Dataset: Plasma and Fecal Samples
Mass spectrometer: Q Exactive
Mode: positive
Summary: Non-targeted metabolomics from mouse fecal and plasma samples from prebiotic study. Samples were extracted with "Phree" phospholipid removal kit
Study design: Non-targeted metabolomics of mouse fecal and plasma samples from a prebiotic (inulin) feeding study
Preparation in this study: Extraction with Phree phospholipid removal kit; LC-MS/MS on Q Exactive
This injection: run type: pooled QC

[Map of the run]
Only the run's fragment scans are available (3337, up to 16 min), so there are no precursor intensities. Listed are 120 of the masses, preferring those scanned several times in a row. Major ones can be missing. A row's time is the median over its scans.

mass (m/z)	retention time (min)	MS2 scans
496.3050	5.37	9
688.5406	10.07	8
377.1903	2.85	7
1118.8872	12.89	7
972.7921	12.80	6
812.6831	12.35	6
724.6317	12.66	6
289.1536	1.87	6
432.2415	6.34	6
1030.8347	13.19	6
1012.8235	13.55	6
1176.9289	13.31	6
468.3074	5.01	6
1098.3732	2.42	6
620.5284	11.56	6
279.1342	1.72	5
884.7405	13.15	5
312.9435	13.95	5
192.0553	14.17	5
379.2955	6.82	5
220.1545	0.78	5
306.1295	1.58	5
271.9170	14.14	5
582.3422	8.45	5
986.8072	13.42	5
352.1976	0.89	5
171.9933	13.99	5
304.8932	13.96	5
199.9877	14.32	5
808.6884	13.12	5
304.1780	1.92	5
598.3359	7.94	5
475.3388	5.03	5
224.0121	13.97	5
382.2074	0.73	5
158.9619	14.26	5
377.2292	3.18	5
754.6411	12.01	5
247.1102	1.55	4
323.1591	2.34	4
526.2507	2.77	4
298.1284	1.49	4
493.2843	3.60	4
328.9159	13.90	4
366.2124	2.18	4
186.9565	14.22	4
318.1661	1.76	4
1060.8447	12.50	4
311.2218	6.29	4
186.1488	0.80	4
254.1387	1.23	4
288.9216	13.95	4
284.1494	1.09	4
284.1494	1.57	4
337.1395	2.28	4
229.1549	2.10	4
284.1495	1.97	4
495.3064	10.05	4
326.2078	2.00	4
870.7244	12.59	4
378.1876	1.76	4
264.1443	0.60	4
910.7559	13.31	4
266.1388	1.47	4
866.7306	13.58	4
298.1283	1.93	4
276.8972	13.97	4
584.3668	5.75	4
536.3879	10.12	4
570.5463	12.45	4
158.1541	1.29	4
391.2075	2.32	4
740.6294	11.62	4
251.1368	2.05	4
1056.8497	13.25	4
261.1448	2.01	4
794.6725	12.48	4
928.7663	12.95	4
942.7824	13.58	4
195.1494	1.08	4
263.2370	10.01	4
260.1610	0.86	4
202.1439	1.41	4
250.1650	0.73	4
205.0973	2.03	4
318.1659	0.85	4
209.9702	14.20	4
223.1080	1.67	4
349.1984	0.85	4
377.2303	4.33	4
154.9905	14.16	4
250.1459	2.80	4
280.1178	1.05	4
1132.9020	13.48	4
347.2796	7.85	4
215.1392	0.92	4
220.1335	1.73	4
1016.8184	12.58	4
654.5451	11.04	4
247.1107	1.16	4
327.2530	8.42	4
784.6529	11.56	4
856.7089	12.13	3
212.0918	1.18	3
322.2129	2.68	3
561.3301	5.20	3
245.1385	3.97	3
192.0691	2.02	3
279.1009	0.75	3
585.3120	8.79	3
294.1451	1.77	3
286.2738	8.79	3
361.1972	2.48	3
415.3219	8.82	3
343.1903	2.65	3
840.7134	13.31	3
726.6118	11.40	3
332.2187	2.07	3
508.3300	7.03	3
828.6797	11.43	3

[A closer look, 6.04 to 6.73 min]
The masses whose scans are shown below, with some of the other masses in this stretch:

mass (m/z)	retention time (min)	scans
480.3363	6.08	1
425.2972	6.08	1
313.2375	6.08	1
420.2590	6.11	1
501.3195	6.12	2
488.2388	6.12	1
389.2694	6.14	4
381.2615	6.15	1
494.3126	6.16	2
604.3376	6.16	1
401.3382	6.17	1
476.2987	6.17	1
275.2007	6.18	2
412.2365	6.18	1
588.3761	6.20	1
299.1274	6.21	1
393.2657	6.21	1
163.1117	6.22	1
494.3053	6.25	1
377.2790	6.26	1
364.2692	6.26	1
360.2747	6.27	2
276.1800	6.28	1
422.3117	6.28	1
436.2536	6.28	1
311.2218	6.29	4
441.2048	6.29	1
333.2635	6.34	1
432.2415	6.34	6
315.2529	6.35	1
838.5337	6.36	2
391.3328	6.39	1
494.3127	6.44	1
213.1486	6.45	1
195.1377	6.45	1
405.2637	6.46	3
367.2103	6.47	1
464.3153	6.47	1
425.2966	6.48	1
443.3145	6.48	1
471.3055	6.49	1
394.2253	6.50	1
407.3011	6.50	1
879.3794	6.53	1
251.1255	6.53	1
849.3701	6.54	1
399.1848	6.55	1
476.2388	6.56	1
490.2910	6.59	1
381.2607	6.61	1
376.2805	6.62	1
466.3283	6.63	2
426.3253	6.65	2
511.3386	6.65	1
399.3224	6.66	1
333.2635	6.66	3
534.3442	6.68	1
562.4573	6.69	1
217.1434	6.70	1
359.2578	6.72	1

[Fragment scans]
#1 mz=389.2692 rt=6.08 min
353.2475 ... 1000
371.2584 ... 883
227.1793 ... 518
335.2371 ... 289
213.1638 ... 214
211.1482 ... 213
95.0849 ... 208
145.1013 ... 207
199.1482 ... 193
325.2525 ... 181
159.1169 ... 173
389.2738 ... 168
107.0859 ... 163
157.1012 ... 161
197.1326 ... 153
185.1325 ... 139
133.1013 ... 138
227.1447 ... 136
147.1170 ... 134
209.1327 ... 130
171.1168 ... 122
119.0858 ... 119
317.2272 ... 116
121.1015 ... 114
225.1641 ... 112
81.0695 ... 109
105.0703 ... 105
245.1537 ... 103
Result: The ion is C24H37O4+. A better scan would help confirm this. Confidence 0.91.
Peak formulas, by exact mass:
  81.0695 C6H9+
  95.0849 C7H11+
  105.0703 C8H9+
  107.0859 C8H11+
  119.0858 C9H11+
  121.1015 C9H13+
  133.1013 C10H13+
  145.1013 C11H13+
  147.1170 C11H15+
  157.1012 C12H13+
  159.1169 C12H15+
  171.1168 C13H15+
  185.1325 C14H17+
  197.1326 C15H17+
  199.1482 C15H19+
  209.1327 C16H17+
  211.1482 C16H19+
  213.1638 C16H21+
  225.1641 C17H21+
  227.1793 C17H23+
  245.1537 C16H21O2+
  317.2272 C24H29+
  325.2525 C23H33O+
  335.2371 C24H31O+
  353.2475 C24H33O2+
  371.2584 C24H35O3+
  389.2738 precursor

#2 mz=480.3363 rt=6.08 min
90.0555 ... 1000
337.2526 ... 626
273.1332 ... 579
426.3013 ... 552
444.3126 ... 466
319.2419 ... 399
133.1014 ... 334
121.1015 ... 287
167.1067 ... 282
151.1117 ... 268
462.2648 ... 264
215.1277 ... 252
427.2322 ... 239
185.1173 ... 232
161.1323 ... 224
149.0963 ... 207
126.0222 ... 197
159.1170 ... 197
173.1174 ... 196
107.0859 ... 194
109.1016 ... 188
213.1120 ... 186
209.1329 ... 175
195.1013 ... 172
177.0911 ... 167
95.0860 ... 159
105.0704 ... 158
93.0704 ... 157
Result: Fragments with one fitting formula: 173.1174 C9H17O3+, 161.1323 C12H17+, 159.1170 C12H15+, 149.0963 C10H13O+, 133.1014 C10H13+, 121.1015 C9H13+, 109.1016 C8H13+, 107.0859 C8H11+, 105.0704 C8H9+, 95.0860 C7H11+, 93.0704 C7H9+, 90.0555 C3H8NO2+. No confident formula. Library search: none.

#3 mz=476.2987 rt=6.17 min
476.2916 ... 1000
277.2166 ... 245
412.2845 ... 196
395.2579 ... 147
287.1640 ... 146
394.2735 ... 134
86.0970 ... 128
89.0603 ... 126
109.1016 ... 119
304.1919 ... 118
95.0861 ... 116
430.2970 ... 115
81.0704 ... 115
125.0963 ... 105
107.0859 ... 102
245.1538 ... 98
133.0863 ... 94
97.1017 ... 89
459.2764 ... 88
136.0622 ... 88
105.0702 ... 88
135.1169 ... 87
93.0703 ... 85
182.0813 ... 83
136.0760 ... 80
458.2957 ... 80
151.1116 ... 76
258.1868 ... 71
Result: Mass differences fit CH2O2 + H2O to 412.2845. Fragments with one fitting formula: 136.0760 C8H10NO+, 135.1169 C10H15+, 133.0863 C6H13O3+, 125.0963 C8H13O+, 109.1016 C8H13+, 107.0859 C8H11+, 105.0702 C8H9+, 97.1017 C7H13+, 95.0861 C7H11+, 93.0703 C7H9+, 89.0603 C4H9O2+, 86.0970 C5H12N+, 81.0704 C6H9+. Often a marker: 136.0760 (tyrosine immonium), 133.0863 (polyethylene glycol unit), 89.0603 (polyethylene glycol unit); isomers are possible. Candidate ion formulas, none certain: C27H42NO6+, score 0.44. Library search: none.

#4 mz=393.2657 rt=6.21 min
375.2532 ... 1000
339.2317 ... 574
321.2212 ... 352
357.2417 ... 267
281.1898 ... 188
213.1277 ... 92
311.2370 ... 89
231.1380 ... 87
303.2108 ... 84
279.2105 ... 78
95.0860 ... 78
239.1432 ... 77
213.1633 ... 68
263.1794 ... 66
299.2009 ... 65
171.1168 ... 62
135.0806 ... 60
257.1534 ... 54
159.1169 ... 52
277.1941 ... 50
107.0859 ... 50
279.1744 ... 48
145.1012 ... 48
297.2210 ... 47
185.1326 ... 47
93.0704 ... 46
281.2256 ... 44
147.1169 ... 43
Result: C23H37O5+; most likely C23H36O5 as [M+H]+. No structure assigned. Confidence 0.85.
Structure candidates for C23H36O5 [M+H]+, most likely first:
  CC(CC(=O)O)C1CCC2C3C(=O)CC4CC(O)CCC4(C)C3CC(O)C12C (0.48)
  CC(CCC(=O)O)C1CCC2C3C(O)CC4CC(O)CCC4(C)C3CC3OC312 (0.06)
  20,22-dihydrodigoxigenin, CC12CCC(O)CC1CCC1C2CC(O)C2(C)C(C3COC(=O)C3)CCC12O (0.04)
  CC(CCC(=O)O)C1CCC2C3CCC4CC(O)CCC4(C)C3C(=O)C(O)C12 (0.03)
  none of these (0.39)
Peak formulas, by exact mass:
  93.0704 C7H9+
  95.0860 C7H11+
  107.0859 C8H11+
  135.0806 C9H11O+
  145.1012 C11H13+
  147.1169 C11H15+
  159.1169 C12H15+
  171.1168 C13H15+
  185.1326 C14H17+
  213.1277 C15H17O+
  213.1633 C16H21+
  231.1380 C15H19O2+
  263.1794 C20H23+
  279.1744 C20H23O+
  279.2105 C21H27+
  281.1898 C20H25O+
  281.2256 C21H29+
  297.2210 C21H29O+
  299.2009 C20H27O2+
  303.2108 C23H27+
  311.2370 C22H31O+
  321.2212 C23H29O+
  339.2317 C23H31O2+
  357.2417 C23H33O3+
  375.2532 C23H35O4+

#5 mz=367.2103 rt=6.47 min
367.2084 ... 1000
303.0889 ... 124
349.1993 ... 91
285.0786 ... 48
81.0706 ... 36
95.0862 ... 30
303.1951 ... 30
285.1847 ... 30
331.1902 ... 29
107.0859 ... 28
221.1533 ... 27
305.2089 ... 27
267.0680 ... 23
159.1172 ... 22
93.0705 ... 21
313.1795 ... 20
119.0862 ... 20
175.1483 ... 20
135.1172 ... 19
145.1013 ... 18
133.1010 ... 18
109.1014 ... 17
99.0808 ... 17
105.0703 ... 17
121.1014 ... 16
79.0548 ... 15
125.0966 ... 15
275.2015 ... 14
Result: Mass differences fit H2O to 349.1993, 2 H2O to 331.1902, CH2O2 + H2O to 303.1951, C6H10O4 to 221.1533. Fragments with one fitting formula: 159.1172 C12H15+, 145.1013 C11H13+, 135.1172 C10H15+, 133.1010 C10H13+, 125.0966 C8H13O+, 121.1014 C9H13+, 119.0862 C9H11+, 109.1014 C8H13+, 107.0859 C8H11+, 105.0703 C8H9+, 99.0808 C6H11O+, 95.0862 C7H11+, 93.0705 C7H9+, 81.0706 C6H9+, 79.0548 C6H7+. No confident formula. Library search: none.

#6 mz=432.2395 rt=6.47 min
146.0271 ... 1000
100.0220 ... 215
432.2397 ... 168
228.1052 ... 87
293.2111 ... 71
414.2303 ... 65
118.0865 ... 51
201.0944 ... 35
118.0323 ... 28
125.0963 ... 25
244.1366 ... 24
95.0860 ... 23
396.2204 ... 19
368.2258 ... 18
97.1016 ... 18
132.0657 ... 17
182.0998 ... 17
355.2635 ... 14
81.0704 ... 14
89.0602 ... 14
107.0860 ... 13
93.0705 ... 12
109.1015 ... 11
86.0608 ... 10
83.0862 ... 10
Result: Tentative composition C21H38NO6S+. A better scan would help confirm this. Confidence 0.53.
Peak formulas, by exact mass:
  100.0220 C4H6NS+
  118.0865 C5H12NO2+
  146.0271 C5H8NO2S+
  228.1052 C11H18NO2S+
  293.2111 C18H29O3+
  414.2303 C21H36NO5S+
  432.2397 precursor

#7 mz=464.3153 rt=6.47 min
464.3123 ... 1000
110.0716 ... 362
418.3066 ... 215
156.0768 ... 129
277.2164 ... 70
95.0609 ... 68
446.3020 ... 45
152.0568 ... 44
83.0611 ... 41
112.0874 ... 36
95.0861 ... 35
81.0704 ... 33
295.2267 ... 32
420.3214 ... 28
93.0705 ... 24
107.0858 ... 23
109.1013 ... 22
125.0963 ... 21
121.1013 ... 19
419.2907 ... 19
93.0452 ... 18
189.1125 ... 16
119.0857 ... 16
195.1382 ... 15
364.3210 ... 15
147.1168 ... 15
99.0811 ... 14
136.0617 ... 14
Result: Fragments with one fitting formula: 156.0768 C6H10N3O2+, 125.0963 C8H13O+, 121.1013 C9H13+, 109.1013 C8H13+, 107.0858 C8H11+, 95.0861 C7H11+, 95.0609 C5H7N2+, 93.0705 C7H9+, 93.0452 C5H5N2+, 83.0611 C4H7N2+, 81.0704 C6H9+. No confident formula. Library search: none.

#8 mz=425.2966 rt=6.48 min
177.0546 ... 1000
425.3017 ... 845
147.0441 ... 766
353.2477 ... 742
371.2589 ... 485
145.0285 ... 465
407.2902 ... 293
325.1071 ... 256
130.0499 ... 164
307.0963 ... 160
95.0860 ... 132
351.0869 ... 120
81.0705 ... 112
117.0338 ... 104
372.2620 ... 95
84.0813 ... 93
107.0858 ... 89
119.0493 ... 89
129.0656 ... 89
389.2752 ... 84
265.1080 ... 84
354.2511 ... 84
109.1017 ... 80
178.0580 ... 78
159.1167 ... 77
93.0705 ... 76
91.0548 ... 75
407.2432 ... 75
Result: Fragments with one fitting formula: 159.1167 C12H15+, 130.0499 C5H8NO3+, 129.0656 C5H9N2O2+, 109.1017 C8H13+, 107.0858 C8H11+, 95.0860 C7H11+, 93.0705 C7H9+, 91.0548 C7H7+, 84.0813 C5H10N+, 81.0705 C6H9+. No confident formula. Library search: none.

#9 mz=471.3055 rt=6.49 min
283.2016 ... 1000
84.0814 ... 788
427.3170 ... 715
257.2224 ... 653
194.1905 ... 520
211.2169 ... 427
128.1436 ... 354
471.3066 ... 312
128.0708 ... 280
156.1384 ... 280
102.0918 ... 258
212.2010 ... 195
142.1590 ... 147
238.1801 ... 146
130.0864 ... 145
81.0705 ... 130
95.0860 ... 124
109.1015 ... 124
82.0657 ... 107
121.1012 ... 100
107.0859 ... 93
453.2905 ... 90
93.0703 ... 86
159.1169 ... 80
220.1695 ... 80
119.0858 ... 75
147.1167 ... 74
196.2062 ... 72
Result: C24H43N2O7+; most likely C24H42N2O7 as [M+H]+. No structure assigned. A better scan would help confirm this. Confidence 0.72.
Peak formulas, by exact mass:
  81.0705 C6H9+
  82.0657 C5H8N+
  84.0814 C5H10N+
  93.0703 C7H9+
  95.0860 C7H11+
  102.0918 C5H12NO+
  107.0859 C8H11+
  109.1015 C8H13+
  119.0858 C9H11+
  121.1012 C9H13+
  128.0708 C6H10NO2+
  128.1436 C8H18N+
  130.0864 C6H12NO2+
  142.1590 C9H20N+
  147.1167 C11H15+
  156.1384 C9H18NO+
  159.1169 C12H15+
  194.1905 C13H24N+
  196.2062 C13H26N+
  211.2169 C13H27N2+
  212.2010 C13H26NO+
  220.1695 C14H22NO+
  238.1801 C14H24NO2+
  257.2224 C14H29N2O2+
  283.2016 C15H27N2O3+
  427.3170 C23H43N2O5+
  471.3066 precursor

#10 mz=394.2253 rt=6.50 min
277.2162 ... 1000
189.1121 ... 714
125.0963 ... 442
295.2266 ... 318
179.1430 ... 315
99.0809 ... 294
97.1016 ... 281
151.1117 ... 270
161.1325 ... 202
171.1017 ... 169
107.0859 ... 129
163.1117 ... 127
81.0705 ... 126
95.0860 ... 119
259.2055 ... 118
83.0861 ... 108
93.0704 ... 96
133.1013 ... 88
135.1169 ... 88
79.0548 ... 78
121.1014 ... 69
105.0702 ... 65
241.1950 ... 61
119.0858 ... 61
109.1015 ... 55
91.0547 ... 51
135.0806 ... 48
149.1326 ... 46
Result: Fragments with one fitting formula: 171.1017 C9H15O3+, 161.1325 C12H17+, 151.1117 C10H15O+, 135.1169 C10H15+, 133.1013 C10H13+, 125.0963 C8H13O+, 121.1014 C9H13+, 119.0858 C9H11+, 109.1015 C8H13+, 107.0859 C8H11+, 105.0702 C8H9+, 99.0809 C6H11O+, 97.1016 C7H13+, 95.0860 C7H11+, 93.0704 C7H9+, 91.0547 C7H7+, 83.0861 C6H11+, 81.0705 C6H9+, 79.0548 C6H7+. No confident formula. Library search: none.

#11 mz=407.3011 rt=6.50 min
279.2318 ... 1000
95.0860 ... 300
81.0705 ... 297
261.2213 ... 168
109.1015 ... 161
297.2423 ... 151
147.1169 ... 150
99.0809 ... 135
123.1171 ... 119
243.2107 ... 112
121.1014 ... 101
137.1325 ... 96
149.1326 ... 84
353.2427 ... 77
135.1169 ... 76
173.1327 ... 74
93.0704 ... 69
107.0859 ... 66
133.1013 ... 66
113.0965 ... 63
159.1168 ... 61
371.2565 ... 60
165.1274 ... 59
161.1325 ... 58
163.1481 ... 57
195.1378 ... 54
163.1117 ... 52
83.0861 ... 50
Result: C21H43O7+; most likely C21H42O7 as [M+H]+. No structure assigned. Confidence 0.75.
Peak formulas, by exact mass:
  81.0705 C6H9+
  83.0861 C6H11+
  93.0704 C7H9+
  95.0860 C7H11+
  99.0809 C6H11O+
  107.0859 C8H11+
  109.1015 C8H13+
  113.0965 C7H13O+
  121.1014 C9H13+
  123.1171 C9H15+
  133.1013 C10H13+
  135.1169 C10H15+
  137.1325 C10H17+
  147.1169 C11H15+
  149.1326 C11H17+
  159.1168 C12H15+
  161.1325 C12H17+
  163.1117 C11H15O+
  163.1481 C12H19+
  165.1274 C11H17O+
  173.1327 C13H17+
  195.1378 C12H19O2+
  243.2107 C18H27+
  261.2213 C18H29O+
  279.2318 C18H31O2+
  297.2423 C18H33O3+

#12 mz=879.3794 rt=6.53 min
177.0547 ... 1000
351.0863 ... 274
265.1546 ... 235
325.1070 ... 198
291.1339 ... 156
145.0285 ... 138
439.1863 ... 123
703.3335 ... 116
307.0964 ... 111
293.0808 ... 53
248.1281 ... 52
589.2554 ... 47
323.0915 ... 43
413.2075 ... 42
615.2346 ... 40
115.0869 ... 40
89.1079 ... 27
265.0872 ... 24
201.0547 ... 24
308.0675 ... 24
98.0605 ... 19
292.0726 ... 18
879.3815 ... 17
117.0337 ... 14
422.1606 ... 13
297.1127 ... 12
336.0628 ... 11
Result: C48H55N4O12+; most likely C48H54N4O12 as [M+H]+. No structure assigned. Confidence 0.88.
Peak formulas, by exact mass:
  145.0285 C9H5O2+
  177.0547 C10H9O3+
  248.1281 C14H18NO3+
  265.1546 C14H21N2O3+
  291.1339 C15H19N2O4+
  293.0808 C18H13O4+
  307.0964 C19H15O4+
  323.0915 C19H15O5+
  325.1070 C19H17O5+
  351.0863 C20H15O6+
  413.2075 C23H29N2O5+
  439.1863 C24H27N2O6+
  589.2554 C33H37N2O8+
  615.2346 C34H35N2O9+
  703.3335 C38H47N4O9+
  879.3815 precursor

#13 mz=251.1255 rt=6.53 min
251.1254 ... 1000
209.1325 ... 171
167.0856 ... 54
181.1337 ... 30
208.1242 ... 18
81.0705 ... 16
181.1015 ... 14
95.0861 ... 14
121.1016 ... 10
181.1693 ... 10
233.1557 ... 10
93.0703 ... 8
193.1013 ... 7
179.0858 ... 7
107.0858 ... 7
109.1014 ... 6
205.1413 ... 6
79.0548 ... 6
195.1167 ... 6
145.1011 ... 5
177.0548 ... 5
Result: The ion is C12H20NaO4+. Another ion of the same compound would help confirm this.

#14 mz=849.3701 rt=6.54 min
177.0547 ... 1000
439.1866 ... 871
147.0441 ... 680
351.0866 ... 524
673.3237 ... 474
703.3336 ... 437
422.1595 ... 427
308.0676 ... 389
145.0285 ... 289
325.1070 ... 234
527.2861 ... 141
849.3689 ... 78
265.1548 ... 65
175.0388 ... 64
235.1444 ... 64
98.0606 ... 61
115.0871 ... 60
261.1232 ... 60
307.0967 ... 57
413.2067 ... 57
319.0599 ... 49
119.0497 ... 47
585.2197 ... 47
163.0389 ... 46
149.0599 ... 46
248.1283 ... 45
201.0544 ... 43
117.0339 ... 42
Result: C47H53N4O11+; most likely C47H52N4O11 as [M+H]+. No structure assigned. Confidence 0.83.
Peak formulas, by exact mass:
  98.0606 C5H8NO+
  115.0871 C5H11N2O+
  117.0339 C8H5O+
  119.0497 C8H7O+
  145.0285 C9H5O2+
  147.0441 C9H7O2+
  149.0599 C9H9O2+
  163.0389 C9H7O3+
  175.0388 C10H7O3+
  177.0547 C10H9O3+
  201.0544 C12H9O3+
  235.1444 C13H19N2O2+
  248.1283 C14H18NO3+
  261.1232 C14H17N2O3+
  265.1548 C14H21N2O3+
  308.0676 C16H10N3O4+
  319.0599 C19H11O5+
  325.1070 C19H17O5+
  413.2067 C23H29N2O5+
  422.1595 C24H24NO6+
  439.1866 C24H27N2O6+
  585.2197 C28H33N4O10+
  673.3237 C37H45N4O8+
  703.3336 C38H47N4O9+
  849.3689 precursor

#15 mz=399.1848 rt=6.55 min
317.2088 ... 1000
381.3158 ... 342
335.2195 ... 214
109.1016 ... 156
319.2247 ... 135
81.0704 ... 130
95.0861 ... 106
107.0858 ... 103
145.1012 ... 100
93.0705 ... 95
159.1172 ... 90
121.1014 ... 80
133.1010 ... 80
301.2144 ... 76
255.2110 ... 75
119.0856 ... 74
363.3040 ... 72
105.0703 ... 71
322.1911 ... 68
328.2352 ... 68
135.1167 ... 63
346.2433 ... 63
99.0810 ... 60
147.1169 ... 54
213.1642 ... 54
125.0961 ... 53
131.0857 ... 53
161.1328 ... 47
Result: Fragments with one fitting formula: 159.1172 C12H15+, 147.1169 C11H15+, 145.1012 C11H13+, 135.1167 C10H15+, 133.1010 C10H13+, 131.0857 C10H11+, 125.0961 C8H13O+, 121.1014 C9H13+, 119.0856 C9H11+, 109.1016 C8H13+, 107.0858 C8H11+, 105.0703 C8H9+, 99.0810 C6H11O+, 95.0861 C7H11+, 93.0705 C7H9+, 81.0704 C6H9+. No confident formula. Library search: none.

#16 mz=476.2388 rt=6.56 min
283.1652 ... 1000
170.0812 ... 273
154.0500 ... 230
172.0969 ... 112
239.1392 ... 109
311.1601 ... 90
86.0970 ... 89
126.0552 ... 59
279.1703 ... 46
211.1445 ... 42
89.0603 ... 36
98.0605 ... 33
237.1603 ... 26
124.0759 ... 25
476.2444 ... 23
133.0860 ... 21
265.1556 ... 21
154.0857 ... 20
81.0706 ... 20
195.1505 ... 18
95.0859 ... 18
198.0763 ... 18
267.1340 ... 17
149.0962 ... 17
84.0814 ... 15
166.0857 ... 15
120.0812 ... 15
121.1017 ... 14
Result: Fragments with one fitting formula: 172.0969 C8H14NO3+, 154.0500 C7H8NO3+, 126.0552 C6H8NO2+, 86.0970 C5H12N+. Candidate ion formulas, none certain: C24H34N3O7+, score 0.40. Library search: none.

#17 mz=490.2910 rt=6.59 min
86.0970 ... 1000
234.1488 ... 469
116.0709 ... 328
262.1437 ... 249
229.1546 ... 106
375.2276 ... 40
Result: C26H40N3O6+; most likely C26H39N3O6 as [M+H]+. No structure assigned. Confidence 0.86.
Peak formulas, by exact mass:
  86.0970 C5H12N+
  116.0709 C5H10NO2+
  229.1546 C11H21N2O3+
  234.1488 C14H20NO2+
  262.1437 C15H20NO3+
  375.2276 C21H31N2O4+

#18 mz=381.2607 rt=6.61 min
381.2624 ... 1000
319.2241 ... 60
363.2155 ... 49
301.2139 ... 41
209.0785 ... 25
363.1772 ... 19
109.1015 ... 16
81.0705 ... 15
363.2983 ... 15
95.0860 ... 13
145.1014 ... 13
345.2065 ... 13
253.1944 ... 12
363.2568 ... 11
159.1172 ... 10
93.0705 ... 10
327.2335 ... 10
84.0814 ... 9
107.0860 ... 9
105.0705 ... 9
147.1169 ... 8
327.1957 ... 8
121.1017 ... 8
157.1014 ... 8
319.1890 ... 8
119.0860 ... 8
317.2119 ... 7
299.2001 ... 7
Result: Fragments with one fitting formula: 159.1172 C12H15+, 157.1014 C12H13+, 147.1169 C11H15+, 145.1014 C11H13+, 121.1017 C9H13+, 119.0860 C9H11+, 109.1015 C8H13+, 107.0860 C8H11+, 105.0705 C8H9+, 95.0860 C7H11+, 93.0705 C7H9+, 84.0814 C5H10N+, 81.0705 C6H9+. Often a marker: 84.0814 (lysine or pipecolate immonium); isomers are possible. No confident formula. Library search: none.

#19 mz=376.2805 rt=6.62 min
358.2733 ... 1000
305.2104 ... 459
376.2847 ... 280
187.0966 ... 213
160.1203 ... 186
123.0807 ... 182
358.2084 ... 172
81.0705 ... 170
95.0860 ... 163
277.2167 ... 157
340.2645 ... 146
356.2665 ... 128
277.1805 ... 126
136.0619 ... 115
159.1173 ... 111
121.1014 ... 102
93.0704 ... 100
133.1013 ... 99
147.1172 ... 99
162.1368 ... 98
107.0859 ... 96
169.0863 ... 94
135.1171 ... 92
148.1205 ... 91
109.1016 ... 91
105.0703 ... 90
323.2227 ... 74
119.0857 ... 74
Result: Fragments with one fitting formula: 159.1173 C12H15+, 147.1172 C11H15+, 136.0619 C5H6N5+, 135.1171 C10H15+, 133.1013 C10H13+, 123.0807 C8H11O+, 121.1014 C9H13+, 119.0857 C9H11+, 109.1016 C8H13+, 107.0859 C8H11+, 105.0703 C8H9+, 95.0860 C7H11+, 93.0704 C7H9+, 81.0705 C6H9+. No confident formula. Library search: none.

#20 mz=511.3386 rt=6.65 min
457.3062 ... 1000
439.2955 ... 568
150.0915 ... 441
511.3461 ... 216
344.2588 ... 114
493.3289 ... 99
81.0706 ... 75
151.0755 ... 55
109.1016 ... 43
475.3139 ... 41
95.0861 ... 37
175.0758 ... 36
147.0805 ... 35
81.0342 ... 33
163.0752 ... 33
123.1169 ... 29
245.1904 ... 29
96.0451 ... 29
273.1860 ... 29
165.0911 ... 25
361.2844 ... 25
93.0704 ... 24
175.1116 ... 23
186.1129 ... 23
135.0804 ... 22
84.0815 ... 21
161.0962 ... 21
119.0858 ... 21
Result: C27H47N2O7+; most likely C27H46N2O7 as [M+H]+. No structure assigned. Confidence 0.78.
Peak formulas, by exact mass:
  81.0706 C6H9+
  109.1016 C8H13+
  150.0915 C9H12NO+
  151.0755 C9H11O2+
  344.2588 C22H34NO2+
  439.2955 C27H39N2O3+
  457.3062 C27H41N2O4+
  493.3289 C27H45N2O6+

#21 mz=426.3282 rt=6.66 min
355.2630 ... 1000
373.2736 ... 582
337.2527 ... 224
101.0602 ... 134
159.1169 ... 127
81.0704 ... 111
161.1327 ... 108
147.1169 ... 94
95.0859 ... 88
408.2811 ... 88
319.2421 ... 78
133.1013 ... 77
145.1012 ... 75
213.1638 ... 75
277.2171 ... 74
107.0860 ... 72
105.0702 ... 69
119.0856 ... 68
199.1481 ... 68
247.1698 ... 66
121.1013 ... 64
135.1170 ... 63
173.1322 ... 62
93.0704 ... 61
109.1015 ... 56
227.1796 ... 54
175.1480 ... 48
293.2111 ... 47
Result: Fragments with one fitting formula: 173.1322 C13H17+, 161.1327 C12H17+, 159.1169 C12H15+, 147.1169 C11H15+, 145.1012 C11H13+, 135.1170 C10H15+, 133.1013 C10H13+, 121.1013 C9H13+, 119.0856 C9H11+, 109.1015 C8H13+, 107.0860 C8H11+, 105.0702 C8H9+, 101.0602 C5H9O2+, 95.0859 C7H11+, 93.0704 C7H9+, 81.0704 C6H9+. No confident formula. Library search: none.

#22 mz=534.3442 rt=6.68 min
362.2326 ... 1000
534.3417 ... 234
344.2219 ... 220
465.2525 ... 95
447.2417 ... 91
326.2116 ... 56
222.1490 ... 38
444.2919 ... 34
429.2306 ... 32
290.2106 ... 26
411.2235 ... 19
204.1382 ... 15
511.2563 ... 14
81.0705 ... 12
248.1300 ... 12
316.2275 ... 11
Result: No confident formula. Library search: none.

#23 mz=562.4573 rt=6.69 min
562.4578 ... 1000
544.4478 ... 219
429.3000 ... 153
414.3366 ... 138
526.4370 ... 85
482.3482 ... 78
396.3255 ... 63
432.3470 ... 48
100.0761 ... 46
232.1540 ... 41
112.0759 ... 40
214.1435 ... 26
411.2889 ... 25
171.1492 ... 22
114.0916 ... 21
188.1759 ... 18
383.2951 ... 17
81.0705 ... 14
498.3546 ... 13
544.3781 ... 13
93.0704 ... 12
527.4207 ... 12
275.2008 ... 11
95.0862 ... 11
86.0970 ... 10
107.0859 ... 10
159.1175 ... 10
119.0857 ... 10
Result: C33H60N3O4+; most likely C33H59N3O4 as [M+H]+. No structure assigned. A better scan would help confirm this. Confidence 0.89.
Peak formulas, by exact mass:
  81.0705 C6H9+
  86.0970 C5H12N+
  93.0704 C7H9+
  95.0862 C7H11+
  100.0761 C5H10NO+
  107.0859 C8H11+
  112.0759 C6H10NO+
  114.0916 C6H12NO+
  119.0857 C9H11+
  159.1175 C12H15+
  171.1492 C9H19N2O+
  188.1759 C9H22N3O+
  214.1435 C11H20NO3+
  232.1540 C11H22NO4+
  275.2008 C18H27O2+
  414.3366 C27H44NO2+
  432.3470 C27H46NO3+
  526.4370 C33H56N3O2+
  527.4207 C33H55N2O3+
  544.4478 C33H58N3O3+
  562.4578 precursor

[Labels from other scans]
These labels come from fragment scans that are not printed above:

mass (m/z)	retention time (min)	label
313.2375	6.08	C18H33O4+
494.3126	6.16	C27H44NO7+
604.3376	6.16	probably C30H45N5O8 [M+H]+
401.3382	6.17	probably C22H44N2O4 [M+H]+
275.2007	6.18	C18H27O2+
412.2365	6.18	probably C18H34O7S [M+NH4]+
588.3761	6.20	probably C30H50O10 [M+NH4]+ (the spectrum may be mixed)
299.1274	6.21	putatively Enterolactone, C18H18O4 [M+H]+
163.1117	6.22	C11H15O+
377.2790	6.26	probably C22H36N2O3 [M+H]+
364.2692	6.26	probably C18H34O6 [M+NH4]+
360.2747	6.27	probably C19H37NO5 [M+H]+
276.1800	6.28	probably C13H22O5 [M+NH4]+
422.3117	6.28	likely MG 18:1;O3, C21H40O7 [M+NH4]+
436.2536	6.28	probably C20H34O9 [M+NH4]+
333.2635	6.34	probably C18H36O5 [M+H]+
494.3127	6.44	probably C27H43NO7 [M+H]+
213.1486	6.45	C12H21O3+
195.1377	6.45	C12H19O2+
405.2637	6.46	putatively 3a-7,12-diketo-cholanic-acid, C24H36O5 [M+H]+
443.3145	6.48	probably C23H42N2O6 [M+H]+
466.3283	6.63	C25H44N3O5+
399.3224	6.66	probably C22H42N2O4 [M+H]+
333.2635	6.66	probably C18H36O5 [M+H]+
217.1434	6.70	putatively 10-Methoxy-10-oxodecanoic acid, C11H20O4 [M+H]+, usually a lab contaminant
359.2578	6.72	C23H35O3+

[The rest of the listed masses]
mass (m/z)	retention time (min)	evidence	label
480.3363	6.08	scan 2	no label
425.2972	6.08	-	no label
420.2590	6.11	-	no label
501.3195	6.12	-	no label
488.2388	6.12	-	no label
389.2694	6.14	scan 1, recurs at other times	probably C24H37O4+ (perhaps background, or a peak's tail)
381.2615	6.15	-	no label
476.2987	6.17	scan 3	no label
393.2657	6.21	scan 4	probably C23H36O5 [M+H]+
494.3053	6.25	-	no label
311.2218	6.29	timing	probably [M+H-2H2O]+ of the molecule that gives 364.2692 (C18H34O6)
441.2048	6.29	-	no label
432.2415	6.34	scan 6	tentatively C21H38NO6S+
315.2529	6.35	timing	probably [M+H-H2O]+ of the molecule that gives 333.2635 (C18H36O5)
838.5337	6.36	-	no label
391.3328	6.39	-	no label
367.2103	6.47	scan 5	no label
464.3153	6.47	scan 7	no label
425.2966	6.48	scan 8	no label
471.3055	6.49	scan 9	probably C24H42N2O7 [M+H]+
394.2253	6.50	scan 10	no label
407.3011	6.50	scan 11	probably C21H42O7 [M+H]+
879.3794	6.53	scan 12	probably C48H54N4O12 [M+H]+
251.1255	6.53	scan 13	probably C12H20NaO4+
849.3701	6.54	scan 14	probably C47H52N4O11 [M+H]+
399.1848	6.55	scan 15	no label
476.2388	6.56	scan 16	no label
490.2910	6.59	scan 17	probably C26H39N3O6 [M+H]+
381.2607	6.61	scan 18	no label
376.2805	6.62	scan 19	no label
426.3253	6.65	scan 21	no label
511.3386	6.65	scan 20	probably C27H46N2O7 [M+H]+
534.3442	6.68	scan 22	no label
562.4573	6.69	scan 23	probably C33H59N3O4 [M+H]+

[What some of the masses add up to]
- At 6.26 min, 2 masses probably come from one molecule, C18H34O6: 364.2692 [M+NH4]+ and 311.2218 [M+H-2H2O]+.
- At 6.34 min, 2 masses probably come from one molecule, C18H36O5: 333.2635 [M+H]+ and 315.2529 [M+H-H2O]+.